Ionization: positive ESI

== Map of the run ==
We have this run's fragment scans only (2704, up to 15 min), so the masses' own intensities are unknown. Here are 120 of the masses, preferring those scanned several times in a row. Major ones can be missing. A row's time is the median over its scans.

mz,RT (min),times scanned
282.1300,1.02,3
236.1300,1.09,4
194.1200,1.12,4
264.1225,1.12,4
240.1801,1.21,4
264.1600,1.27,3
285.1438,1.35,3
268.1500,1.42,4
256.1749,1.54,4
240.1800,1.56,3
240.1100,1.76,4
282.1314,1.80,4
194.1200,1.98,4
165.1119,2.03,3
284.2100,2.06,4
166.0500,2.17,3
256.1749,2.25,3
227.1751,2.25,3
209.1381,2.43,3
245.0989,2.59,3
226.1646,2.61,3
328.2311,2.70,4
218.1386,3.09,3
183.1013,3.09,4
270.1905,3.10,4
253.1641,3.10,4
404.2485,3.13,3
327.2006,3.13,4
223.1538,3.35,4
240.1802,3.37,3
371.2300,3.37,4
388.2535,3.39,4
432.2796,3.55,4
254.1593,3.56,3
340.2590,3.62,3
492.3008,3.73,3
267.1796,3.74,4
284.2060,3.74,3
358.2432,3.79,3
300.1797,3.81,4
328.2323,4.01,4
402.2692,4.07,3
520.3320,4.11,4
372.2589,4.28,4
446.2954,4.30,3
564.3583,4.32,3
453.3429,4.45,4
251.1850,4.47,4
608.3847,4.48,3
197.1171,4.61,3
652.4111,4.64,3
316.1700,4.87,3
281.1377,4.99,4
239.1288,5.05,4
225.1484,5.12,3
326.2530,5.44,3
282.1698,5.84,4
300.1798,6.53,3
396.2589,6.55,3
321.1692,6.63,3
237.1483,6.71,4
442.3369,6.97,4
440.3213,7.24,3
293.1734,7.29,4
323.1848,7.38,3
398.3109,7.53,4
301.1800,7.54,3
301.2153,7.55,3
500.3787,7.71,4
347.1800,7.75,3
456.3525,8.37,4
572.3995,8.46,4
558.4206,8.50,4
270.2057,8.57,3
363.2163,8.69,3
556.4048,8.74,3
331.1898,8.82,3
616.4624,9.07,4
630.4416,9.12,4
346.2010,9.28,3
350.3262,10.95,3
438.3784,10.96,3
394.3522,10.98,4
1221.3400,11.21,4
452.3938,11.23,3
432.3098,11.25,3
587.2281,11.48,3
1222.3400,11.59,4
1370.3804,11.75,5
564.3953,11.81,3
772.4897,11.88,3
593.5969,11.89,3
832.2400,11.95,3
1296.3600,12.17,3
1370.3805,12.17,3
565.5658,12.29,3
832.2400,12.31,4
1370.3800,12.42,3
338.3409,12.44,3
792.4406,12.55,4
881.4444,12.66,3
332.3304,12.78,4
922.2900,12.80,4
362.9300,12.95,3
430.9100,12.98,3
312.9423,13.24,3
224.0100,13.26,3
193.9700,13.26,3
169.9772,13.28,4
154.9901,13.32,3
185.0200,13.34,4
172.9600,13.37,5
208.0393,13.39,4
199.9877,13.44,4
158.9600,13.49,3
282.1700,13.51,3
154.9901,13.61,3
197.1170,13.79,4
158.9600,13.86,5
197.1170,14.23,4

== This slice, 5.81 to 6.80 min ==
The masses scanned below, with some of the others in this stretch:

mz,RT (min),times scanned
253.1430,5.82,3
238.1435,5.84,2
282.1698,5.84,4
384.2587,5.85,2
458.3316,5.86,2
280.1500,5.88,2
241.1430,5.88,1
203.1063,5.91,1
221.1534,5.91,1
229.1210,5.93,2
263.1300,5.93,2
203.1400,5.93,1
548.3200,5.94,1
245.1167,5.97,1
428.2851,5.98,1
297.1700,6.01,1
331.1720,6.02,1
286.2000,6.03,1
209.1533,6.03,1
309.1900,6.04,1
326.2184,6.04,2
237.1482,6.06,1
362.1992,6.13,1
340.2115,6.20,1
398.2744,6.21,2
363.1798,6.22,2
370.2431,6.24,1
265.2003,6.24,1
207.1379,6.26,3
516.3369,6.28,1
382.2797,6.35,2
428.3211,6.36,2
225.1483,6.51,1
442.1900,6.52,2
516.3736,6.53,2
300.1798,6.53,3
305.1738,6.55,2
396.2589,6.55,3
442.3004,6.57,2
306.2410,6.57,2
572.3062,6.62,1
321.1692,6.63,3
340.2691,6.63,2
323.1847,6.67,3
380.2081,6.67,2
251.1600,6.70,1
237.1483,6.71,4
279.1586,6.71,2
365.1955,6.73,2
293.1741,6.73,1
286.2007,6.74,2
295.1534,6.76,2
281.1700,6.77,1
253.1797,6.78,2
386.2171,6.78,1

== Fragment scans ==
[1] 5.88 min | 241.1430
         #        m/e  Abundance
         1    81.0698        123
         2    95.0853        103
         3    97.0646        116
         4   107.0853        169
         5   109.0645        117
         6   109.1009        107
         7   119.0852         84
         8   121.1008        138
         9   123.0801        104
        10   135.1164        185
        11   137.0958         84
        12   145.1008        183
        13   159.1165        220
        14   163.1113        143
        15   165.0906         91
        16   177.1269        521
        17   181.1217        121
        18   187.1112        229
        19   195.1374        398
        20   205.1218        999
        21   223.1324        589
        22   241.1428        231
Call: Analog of 3-Butylidene-6,7-dihydroxy-4,5,6,7-tetrahydro-2-benzofuran-1(3H)-one (CCC=Cc1oc(O)c2c1CCC(O)C2O); mass difference +16.0313, +CH4. Formula C13H20O4, [M+H]+. Treat the relationship as a lead only.
Peaks: 81.0698 C6H9+ (C7H12O4 lost); 95.0853 C7H11+ (C6H10O4 lost); 107.0853 C8H11+ (C5H10O4 lost); 109.0645 C7H9O+ (C6H12O3 lost); 109.1009 C8H13+ (C5H8O4 lost); 119.0852 C9H11+ (C4H10O4 lost); 123.0801 C8H11O+ (C5H10O3 lost); 135.1164 C10H15+ (C3H6O4 lost); 137.0958 C9H13O+ (C4H8O3 lost); 163.1113 C11H15O+ (C2H6O3 lost); 165.0906 C10H13O2+ (C3H8O2 lost); 177.1269 C12H17O+ (CH2O2 + H2O lost); 181.1217 C11H17O2+ (C2H4O2 lost); 195.1374 C12H19O2+ (CH2O2 lost); 205.1218 C13H17O2+ (2 H2O lost); 223.1324 C13H19O3+ (H2O lost); 241.1428 C13H21O4+ (precursor)

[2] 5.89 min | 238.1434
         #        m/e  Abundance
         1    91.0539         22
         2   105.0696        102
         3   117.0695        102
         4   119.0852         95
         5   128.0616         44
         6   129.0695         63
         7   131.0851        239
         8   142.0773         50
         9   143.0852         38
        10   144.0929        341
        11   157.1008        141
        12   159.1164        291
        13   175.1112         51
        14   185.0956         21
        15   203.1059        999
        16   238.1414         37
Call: Likely formula C13H16O3 ([M+NH4]+, ion C13H20NO3+).
Peaks: 105.0696 C8H9+ (C5H11NO3 lost); 117.0695 C9H9+ (C4H11NO3 lost); 119.0852 C9H11+ (C4H9NO3 lost); 129.0695 C10H9+; 131.0851 C10H11+ (C3H9NO3 lost); 144.0929 C11H12+•; 157.1008 C12H13+; 175.1112 C12H15O+ (CH5NO2 lost); 203.1059 C13H15O2+ (H2O + NH3 lost); 238.1414 C13H20NO3+ (precursor)

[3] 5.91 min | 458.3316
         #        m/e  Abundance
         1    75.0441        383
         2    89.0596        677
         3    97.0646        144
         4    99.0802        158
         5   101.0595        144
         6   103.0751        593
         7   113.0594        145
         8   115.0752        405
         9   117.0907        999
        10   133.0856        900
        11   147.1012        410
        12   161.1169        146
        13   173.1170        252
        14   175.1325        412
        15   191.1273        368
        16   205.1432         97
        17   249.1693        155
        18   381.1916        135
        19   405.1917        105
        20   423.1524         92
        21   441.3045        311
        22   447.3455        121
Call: Likely formula C21H44O9 ([M+NH4]+, ion C21H48NO9+).
Peaks: 75.0441 C3H7O2+; 89.0596 C4H9O2+; 97.0646 C6H9O+; 99.0802 C6H11O+; 101.0595 C5H9O2+; 103.0751 C5H11O2+; 113.0594 C6H9O2+; 115.0752 C6H11O2+; 117.0907 C6H13O2+; 147.1012 C7H15O3+; 161.1169 C8H17O3+; 173.1170 C9H17O3+; 175.1325 C9H19O3+; 191.1273 C9H19O4+; 205.1432 C10H21O4+; 249.1693 C12H25O5+; 441.3045 C21H45O9+ (NH3 lost)

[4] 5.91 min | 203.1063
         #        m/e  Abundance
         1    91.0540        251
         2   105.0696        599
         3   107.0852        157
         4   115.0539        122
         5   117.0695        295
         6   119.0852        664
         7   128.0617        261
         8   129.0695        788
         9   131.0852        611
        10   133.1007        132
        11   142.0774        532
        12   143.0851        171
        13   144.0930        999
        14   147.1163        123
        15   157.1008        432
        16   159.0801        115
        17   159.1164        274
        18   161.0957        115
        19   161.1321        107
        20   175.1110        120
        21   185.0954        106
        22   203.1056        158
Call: Comes out with scan 2, and the two masses fit one molecule, C13H16O3, as [M+NH4]+ there and [M+H-H2O]+ here. That would make the ion C13H15O2+.
Peaks: 91.0540 C7H7+ (C6H8O2 lost); 105.0696 C8H9+ (C5H6O2 lost); 107.0852 C8H11+ (C5H4O2 lost); 115.0539 C9H7+ (C4H8O2 lost); 117.0695 C9H9+ (C4H6O2 lost); 119.0852 C9H11+ (C4H4O2 lost); 128.0617 C10H8+•; 129.0695 C10H9+ (C3H6O2 lost); 131.0852 C10H11+ (C3H4O2 lost); 142.0774 C11H10+•; 143.0851 C11H11+ (C2H4O2 lost); 144.0930 C11H12+•; 147.1163 C11H15+ (C2O2 lost); 157.1008 C12H13+ (CH2O2 lost); 159.0801 C11H11O+ (C2H4O lost); 161.0957 C11H13O+ (C2H2O lost); 175.1110 C12H15O+ (CO lost); 185.0954 C13H13O+ (H2O lost); 203.1056 C13H15O2+ (precursor)

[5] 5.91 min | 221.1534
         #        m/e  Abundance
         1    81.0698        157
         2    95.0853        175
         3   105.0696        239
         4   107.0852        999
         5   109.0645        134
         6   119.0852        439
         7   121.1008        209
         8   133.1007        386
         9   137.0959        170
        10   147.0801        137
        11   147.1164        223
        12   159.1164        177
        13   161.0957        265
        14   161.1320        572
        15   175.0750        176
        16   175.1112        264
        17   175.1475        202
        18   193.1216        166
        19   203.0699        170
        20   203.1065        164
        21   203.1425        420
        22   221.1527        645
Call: The ion is C14H21O2+.
Peaks: 81.0698 C6H9+ (C8H12O2 lost); 95.0853 C7H11+ (C7H10O2 lost); 105.0696 C8H9+ (C6H12O2 lost); 107.0852 C8H11+ (C6H10O2 lost); 109.0645 C7H9O+ (C7H12O lost); 119.0852 C9H11+ (C5H10O2 lost); 137.0959 C9H13O+ (C5H8O lost); 147.0801 C10H11O+ (C4H10O lost); 147.1164 C11H15+ (C3H6O2 lost); 161.0957 C11H13O+ (C3H8O lost); 161.1320 C12H17+ (C2H4O2 lost); 175.1112 C12H15O+ (C2H6O lost); 175.1475 C13H19+ (CH2O2 lost); 193.1216 C12H17O2+ (C2H4 lost); 203.1425 C14H19O+ (H2O lost); 221.1527 C14H21O2+ (precursor)

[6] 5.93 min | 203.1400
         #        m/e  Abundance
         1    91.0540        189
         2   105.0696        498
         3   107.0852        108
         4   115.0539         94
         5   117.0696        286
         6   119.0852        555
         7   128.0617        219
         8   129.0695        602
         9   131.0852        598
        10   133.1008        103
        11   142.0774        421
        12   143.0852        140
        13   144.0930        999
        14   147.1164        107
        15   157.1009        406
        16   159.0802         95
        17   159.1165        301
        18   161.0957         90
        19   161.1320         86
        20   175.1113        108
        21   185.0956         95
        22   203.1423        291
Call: The ion is C14H19O+.
Peaks: 91.0540 C7H7+ (C7H12O lost); 105.0696 C8H9+ (C6H10O lost); 107.0852 C8H11+ (C6H8O lost); 115.0539 C9H7+ (C5H12O lost); 117.0696 C9H9+ (C5H10O lost); 119.0852 C9H11+ (C5H8O lost); 128.0617 C10H8+•; 129.0695 C10H9+ (C4H10O lost); 131.0852 C10H11+ (C4H8O lost); 142.0774 C11H10+•; 143.0852 C11H11+ (C3H8O lost); 144.0930 C11H12+•; 147.1164 C11H15+ (C3H4O lost); 157.1009 C12H13+ (C2H6O lost); 159.0802 C11H11O+ (C3H8 lost); 161.0957 C11H13O+ (C3H6 lost); 161.1320 C12H17+ (C2H2O lost); 175.1113 C12H15O+ (C2H4 lost); 203.1423 C14H19O+ (precursor)

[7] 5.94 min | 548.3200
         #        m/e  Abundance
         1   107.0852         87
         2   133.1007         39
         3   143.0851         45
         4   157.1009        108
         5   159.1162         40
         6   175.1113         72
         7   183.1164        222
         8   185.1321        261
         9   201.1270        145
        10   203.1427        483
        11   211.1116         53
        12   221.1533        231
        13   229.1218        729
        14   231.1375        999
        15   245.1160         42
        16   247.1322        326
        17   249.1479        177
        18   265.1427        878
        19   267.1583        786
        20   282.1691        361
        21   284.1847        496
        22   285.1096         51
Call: The ion is C30H46NO8+. Likely class: Prenol lipids.
Peaks: 107.0852 C8H11+; 143.0851 C11H11+; 157.1009 C12H13+; 175.1113 C12H15O+; 183.1164 C14H15+; 185.1321 C14H17+; 201.1270 C14H17O+; 203.1427 C14H19O+; 211.1116 C15H15O+; 221.1533 C14H21O2+; 229.1218 C15H17O2+; 231.1375 C15H19O2+; 245.1160 C15H17O3+; 247.1322 C15H19O3+; 249.1479 C15H21O3+; 265.1427 C15H21O4+; 267.1583 C15H23O4+; 282.1691 C15H24NO4+; 284.1847 C15H26NO4+

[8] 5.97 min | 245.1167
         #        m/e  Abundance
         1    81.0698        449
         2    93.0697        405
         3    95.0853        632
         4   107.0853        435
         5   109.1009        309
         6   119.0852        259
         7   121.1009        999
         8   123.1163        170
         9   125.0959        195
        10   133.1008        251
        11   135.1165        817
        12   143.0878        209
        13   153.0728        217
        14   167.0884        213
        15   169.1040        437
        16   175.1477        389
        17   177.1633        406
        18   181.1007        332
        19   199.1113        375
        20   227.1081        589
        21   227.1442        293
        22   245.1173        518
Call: The ion is C15H17O3+.
Peaks: 81.0698 C6H9+ (C9H8O3 lost); 93.0697 C7H9+ (C8H8O3 lost); 95.0853 C7H11+ (C8H6O3 lost); 107.0853 C8H11+ (C7H6O3 lost); 109.1009 C8H13+ (C7H4O3 lost); 119.0852 C9H11+ (C6H6O3 lost); 125.0959 C8H13O+ (C7H4O2 lost); 181.1007 C14H13+ (CH2O2 + H2O lost); 199.1113 C14H15O+ (CH2O2 lost); 245.1173 C15H17O3+ (precursor)

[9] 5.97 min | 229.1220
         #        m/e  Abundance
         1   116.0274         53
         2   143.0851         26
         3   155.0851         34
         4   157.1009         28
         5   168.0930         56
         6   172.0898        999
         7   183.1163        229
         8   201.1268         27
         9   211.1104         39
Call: The ion is C15H17O2+.

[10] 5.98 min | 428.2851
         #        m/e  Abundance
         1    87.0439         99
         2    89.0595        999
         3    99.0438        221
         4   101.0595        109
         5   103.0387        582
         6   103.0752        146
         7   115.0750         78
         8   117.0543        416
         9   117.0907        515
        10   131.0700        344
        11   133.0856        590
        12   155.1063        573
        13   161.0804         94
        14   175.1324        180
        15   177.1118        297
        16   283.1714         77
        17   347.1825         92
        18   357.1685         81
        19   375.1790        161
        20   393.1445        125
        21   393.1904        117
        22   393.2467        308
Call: Likely formula C19H38O9 ([M+NH4]+, ion C19H42NO9+).
Peaks: 87.0439 C4H7O2+; 89.0595 C4H9O2+; 99.0438 C5H7O2+; 101.0595 C5H9O2+; 103.0387 C4H7O3+; 103.0752 C5H11O2+; 115.0750 C6H11O2+; 117.0543 C5H9O3+; 117.0907 C6H13O2+; 131.0700 C6H11O3+; 155.1063 C9H15O2+; 161.0804 C7H13O4+; 175.1324 C9H19O3+; 177.1118 C8H17O4+; 393.2467 C19H37O8+ (H2O + NH3 lost)

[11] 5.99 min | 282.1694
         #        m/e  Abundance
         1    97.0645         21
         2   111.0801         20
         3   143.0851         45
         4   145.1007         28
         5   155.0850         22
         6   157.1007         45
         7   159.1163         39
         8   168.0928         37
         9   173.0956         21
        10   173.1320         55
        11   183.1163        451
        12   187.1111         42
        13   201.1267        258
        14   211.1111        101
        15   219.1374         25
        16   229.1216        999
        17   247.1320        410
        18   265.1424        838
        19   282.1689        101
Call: The ion is C15H24NO4+.
Peaks: 143.0851 C11H11+; 157.1007 C12H13+; 173.1320 C13H17+ (C2H7NO4 lost); 183.1163 C14H15+; 187.1111 C13H15O+; 201.1267 C14H17O+; 211.1111 C15H15O+; 229.1216 C15H17O2+ (2 H2O + NH3 lost); 247.1320 C15H19O3+ (H2O + NH3 lost); 265.1424 C15H21O4+ (NH3 lost); 282.1689 C15H24NO4+ (precursor)

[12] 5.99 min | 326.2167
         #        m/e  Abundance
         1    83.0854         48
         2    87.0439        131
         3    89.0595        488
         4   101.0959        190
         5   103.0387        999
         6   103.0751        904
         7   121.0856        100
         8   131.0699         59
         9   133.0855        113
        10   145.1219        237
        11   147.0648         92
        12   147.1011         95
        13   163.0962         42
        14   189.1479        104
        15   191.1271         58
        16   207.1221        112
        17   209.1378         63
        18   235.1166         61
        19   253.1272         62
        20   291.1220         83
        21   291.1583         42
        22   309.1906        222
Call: Likely formula C14H28O7 ([M+NH4]+, ion C14H32NO7+).
Peaks: 83.0854 C6H11+; 87.0439 C4H7O2+; 89.0595 C4H9O2+; 101.0959 C6H13O+; 103.0387 C4H7O3+; 103.0751 C5H11O2+; 131.0699 C6H11O3+; 145.1219 C8H17O2+ (C6H15NO5 lost); 147.0648 C6H11O4+; 147.1011 C7H15O3+ (C7H17NO4 lost); 163.0962 C7H15O4+ (C7H17NO3 lost); 189.1479 C10H21O3+ (C4H11NO4 lost); 191.1271 C9H19O4+ (C5H13NO3 lost); 207.1221 C9H19O5+ (C5H13NO2 lost); 209.1378 C9H21O5+ (C5H11NO2 lost); 253.1272 C10H21O7+ (C4H11N lost); 309.1906 C14H29O7+ (NH3 lost)
Ranked candidates for C14H28O7 [M+NH4]+: 2-[2-[2-[2-(2-butoxyethoxy)ethoxy]ethoxy]ethoxy]acetic acid, CCCCOCCOCCOCCOCCOCC(=O)O: 46%; something else: 54%

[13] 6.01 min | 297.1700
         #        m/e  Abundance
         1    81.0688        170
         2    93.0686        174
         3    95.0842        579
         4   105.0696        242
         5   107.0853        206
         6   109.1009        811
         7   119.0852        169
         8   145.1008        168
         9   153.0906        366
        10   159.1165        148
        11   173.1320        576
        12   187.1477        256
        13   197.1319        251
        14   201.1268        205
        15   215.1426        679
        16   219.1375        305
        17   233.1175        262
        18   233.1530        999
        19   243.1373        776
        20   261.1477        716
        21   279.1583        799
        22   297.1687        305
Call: Level 3: related to the [M+H]+ ion of Artemisitene, C=C1C(=O)OC2OC3(C)CCC4C(C)CCC1C24OO3, with +CH4 (+16.0313 Da). Formula C16H24O5, [M+H]+. Treat the relationship as a lead only.
Peaks: 105.0696 C8H9+ (C8H16O5 lost); 109.1009 C8H13+ (C8H12O5 lost); 119.0852 C9H11+ (C7H14O5 lost); 173.1320 C13H17+ (C3H8O5 lost); 187.1477 C14H19+ (C2H6O5 lost); 197.1319 C15H17+; 201.1268 C14H17O+; 215.1426 C15H19O+; 219.1375 C14H19O2+ (C2H6O3 lost); 233.1530 C15H21O2+ (CH2O2 + H2O lost); 243.1373 C16H19O2+ (3 H2O lost); 261.1477 C16H21O3+ (2 H2O lost); 279.1583 C16H23O4+ (H2O lost); 297.1687 C16H25O5+ (precursor)

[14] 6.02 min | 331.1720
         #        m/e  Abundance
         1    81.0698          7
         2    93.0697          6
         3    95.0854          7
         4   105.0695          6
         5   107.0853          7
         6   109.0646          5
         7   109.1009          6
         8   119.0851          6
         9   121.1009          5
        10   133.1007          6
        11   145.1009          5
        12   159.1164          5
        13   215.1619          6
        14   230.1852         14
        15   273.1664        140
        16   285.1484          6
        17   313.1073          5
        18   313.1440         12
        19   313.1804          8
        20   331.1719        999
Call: Likely formula C14H28O7 ([M+Na]+, ion C14H28NaO7+). Another ion of the same compound would help confirm this.
Peaks: 81.0698 C6H9+; 95.0854 C7H11+; 107.0853 C8H11+; 109.1009 C8H13+; 119.0851 C9H11+; 273.1664 C12H26NaO5+ (C2H2O2 lost); 331.1719 C14H28NaO7+ (precursor)

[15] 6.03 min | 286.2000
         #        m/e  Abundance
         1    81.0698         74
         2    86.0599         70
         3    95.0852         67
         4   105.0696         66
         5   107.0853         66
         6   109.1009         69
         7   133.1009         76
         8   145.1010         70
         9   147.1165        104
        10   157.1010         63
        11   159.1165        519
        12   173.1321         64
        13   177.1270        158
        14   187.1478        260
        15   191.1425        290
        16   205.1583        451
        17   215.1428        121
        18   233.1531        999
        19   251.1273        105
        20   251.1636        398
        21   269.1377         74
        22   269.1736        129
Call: The ion is C15H28NO4+.
Peaks: 81.0698 C6H9+; 95.0852 C7H11+ (C8H17NO4 lost); 105.0696 C8H9+; 107.0853 C8H11+ (C7H17NO4 lost); 109.1009 C8H13+ (C7H15NO4 lost); 147.1165 C11H15+; 157.1010 C12H13+; 173.1321 C13H17+; 177.1270 C12H17O+; 187.1478 C14H19+; 191.1425 C13H19O+; 205.1583 C14H21O+; 215.1428 C15H19O+; 233.1531 C15H21O2+ (2 H2O + NH3 lost); 251.1636 C15H23O3+ (H2O + NH3 lost); 269.1736 C15H25O4+ (NH3 lost)

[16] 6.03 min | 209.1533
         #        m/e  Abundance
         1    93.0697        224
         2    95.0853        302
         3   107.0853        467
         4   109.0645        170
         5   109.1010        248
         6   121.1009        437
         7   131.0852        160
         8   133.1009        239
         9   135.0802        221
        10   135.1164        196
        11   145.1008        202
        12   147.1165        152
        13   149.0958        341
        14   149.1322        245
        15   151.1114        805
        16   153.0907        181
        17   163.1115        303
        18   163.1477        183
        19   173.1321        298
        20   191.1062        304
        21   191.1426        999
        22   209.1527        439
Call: The ion is C13H21O2+.
Peaks: 93.0697 C7H9+ (C6H12O2 lost); 95.0853 C7H11+ (C6H10O2 lost); 107.0853 C8H11+ (C5H10O2 lost); 109.0645 C7H9O+ (C6H12O lost); 109.1010 C8H13+ (C5H8O2 lost); 131.0852 C10H11+; 135.0802 C9H11O+ (C4H10O lost); 135.1164 C10H15+ (C3H6O2 lost); 147.1165 C11H15+ (C2H6O2 lost); 149.0958 C10H13O+ (C3H8O lost); 149.1322 C11H17+ (C2H4O2 lost); 151.1114 C10H15O+ (C3H6O lost); 153.0907 C9H13O2+ (C4H8 lost); 163.1115 C11H15O+ (C2H6O lost); 163.1477 C12H19+ (CH2O2 lost); 173.1321 C13H17+ (2 H2O lost); 191.1426 C13H19O+ (H2O lost); 209.1527 C13H21O2+ (precursor)

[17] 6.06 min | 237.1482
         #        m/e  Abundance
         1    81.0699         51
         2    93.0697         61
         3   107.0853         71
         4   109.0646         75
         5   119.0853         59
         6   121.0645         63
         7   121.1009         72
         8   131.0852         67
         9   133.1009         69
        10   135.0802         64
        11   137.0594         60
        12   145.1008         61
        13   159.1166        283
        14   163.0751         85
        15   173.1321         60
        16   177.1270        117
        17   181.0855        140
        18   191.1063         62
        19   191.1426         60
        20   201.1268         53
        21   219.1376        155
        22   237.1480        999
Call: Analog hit: parthenolide | C=C1C(=O)OC2C1CCC(C)=CCCC1(C)OC21 | [M+H]+ | delta -12.0000 | -C. Likely C14H20O3, observed as [M+H]+. The formula is firmer than the structure.
Peaks: 81.0699 C6H9+ (C8H12O3 lost); 93.0697 C7H9+ (C7H12O3 lost); 107.0853 C8H11+ (C6H10O3 lost); 109.0646 C7H9O+ (C7H12O2 lost); 119.0853 C9H11+ (C5H10O3 lost); 121.0645 C8H9O+ (C6H12O2 lost); 131.0852 C10H11+ (C4H10O3 lost); 135.0802 C9H11O+ (C5H10O2 lost); 137.0594 C8H9O2+ (C6H12O lost); 163.0751 C10H11O2+ (C4H10O lost); 173.1321 C13H17+ (CH2O2 + H2O lost); 177.1270 C12H17O+ (C2H4O2 lost); 191.1063 C12H15O2+ (C2H6O lost); 191.1426 C13H19O+ (CH2O2 lost); 201.1268 C14H17O+ (2 H2O lost); 219.1376 C14H19O2+ (H2O lost); 237.1480 C14H21O3+ (precursor)

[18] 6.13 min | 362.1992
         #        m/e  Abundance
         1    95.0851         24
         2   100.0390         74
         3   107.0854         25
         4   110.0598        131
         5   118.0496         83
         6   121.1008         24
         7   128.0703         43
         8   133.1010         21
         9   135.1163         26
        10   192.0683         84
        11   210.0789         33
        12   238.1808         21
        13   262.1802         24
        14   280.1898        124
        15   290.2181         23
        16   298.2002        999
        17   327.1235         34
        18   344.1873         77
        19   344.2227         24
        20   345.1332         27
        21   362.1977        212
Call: Level 4: C17H31NO5S | [M+H]+.
Peaks: 100.0390 C4H6NO2+; 110.0598 C6H8NO+; 118.0496 C4H8NO3+; 128.0703 C6H10NO2+; 192.0683 C7H14NO3S+ (C10H18O2 lost); 280.1898 C16H26NO3+; 298.2002 C16H28NO4+ (CH4OS lost); 344.1873 C17H30NO4S+ (H2O lost); 362.1977 C17H32NO5S+ (precursor)

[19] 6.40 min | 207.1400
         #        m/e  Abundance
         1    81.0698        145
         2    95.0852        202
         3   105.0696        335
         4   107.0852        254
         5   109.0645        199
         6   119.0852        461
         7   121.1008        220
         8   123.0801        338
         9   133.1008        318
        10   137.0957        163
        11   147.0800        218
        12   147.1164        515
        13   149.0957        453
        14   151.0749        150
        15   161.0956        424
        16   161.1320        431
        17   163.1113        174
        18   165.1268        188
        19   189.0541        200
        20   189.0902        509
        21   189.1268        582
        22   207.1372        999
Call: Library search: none. No confident formula.

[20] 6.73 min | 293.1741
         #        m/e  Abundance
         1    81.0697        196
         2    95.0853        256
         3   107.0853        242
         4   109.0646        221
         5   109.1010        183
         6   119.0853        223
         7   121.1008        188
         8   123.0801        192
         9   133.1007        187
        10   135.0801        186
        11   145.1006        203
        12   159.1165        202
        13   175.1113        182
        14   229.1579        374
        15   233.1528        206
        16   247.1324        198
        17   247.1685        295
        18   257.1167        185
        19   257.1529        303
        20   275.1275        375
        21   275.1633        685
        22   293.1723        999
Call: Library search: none. No confident formula. Losses from the precursor: H2O to 275.1633, 2 H2O to 257.1529, CH2O2 to 247.1685, CH2O2 + H2O to 229.1579. Low-mass fragments fit 135.0801 C9H11O+, 123.0801 C8H11O+, 119.0853 C9H11+, 109.1010 C8H13+, 109.0646 C7H9O+, 107.0853 C8H11+, 95.0853 C7H11+, 81.0697 C6H9+.

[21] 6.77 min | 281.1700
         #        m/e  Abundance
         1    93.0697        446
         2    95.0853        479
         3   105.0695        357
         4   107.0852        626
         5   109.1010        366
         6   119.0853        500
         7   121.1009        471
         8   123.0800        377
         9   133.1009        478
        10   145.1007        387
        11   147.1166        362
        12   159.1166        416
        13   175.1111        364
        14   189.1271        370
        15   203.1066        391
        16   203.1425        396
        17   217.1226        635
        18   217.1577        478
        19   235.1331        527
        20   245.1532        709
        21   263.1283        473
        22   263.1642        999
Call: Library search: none. No confident formula. Low-mass fragments fit 109.1010 C8H13+.

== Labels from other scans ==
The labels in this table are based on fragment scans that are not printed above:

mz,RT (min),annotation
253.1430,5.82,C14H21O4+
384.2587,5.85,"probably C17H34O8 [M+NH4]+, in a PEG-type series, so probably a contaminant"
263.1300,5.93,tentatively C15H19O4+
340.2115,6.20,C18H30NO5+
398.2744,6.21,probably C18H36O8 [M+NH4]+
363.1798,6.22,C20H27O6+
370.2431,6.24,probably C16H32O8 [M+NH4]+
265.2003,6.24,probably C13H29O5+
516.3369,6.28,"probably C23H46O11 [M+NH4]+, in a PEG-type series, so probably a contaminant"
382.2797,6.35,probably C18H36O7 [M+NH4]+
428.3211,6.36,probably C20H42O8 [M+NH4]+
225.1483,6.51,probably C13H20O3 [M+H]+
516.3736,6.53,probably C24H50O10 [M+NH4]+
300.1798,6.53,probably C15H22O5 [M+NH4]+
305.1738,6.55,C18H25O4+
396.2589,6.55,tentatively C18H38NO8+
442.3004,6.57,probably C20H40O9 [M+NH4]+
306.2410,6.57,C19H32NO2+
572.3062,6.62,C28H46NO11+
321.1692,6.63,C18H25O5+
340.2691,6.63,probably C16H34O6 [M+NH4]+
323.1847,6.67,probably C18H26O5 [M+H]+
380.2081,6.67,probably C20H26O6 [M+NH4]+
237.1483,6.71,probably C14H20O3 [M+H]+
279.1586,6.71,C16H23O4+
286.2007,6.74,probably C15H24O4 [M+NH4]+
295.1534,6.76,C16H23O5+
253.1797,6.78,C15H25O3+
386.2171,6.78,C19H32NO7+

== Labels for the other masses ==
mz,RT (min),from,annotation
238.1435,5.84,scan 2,probably C13H16O3 [M+NH4]+
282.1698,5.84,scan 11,C15H24NO4+
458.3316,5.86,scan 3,"probably C21H44O9 [M+NH4]+, in a PEG-type series, so probably a contaminant"
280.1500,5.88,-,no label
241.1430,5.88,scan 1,probably C13H20O4 [M+H]+
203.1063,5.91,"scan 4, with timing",probably [M+H-H2O]+ of the molecule that gives 238.1435 (C13H16O3)
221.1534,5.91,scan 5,C14H21O2+
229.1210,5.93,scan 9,probably C15H17O2+
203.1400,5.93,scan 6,C14H19O+
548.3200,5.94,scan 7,C30H46NO8+
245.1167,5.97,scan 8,C15H17O3+
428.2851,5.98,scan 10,"probably C19H38O9 [M+NH4]+, in a PEG-type series, so probably a contaminant"
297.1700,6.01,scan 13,probably C16H24O5 [M+H]+
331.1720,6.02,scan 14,probably C14H28O7 [M+Na]+
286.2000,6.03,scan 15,C15H28NO4+
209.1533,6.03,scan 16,C13H21O2+
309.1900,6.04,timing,probably [M+H]+ of the molecule that gives 331.1720 (C14H28O7)
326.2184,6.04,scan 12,probably C14H28O7 [M+NH4]+
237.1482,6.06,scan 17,probably C14H20O3 [M+H]+
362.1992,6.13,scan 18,probably C17H31NO5S [M+H]+
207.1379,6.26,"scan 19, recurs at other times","no label (perhaps background, or a peak's tail)"
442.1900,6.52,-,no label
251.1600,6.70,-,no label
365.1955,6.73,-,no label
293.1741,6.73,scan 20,no label
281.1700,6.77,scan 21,no label

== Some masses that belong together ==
- At 5.84 min, 2 masses probably come from one molecule, C13H16O3: 238.1435 [M+NH4]+ and 203.1063 [M+H-H2O]+.
- At 6.02 min, 2 masses probably come from one molecule, C14H28O7: 331.1720 [M+Na]+ and 309.1900 [M+H]+.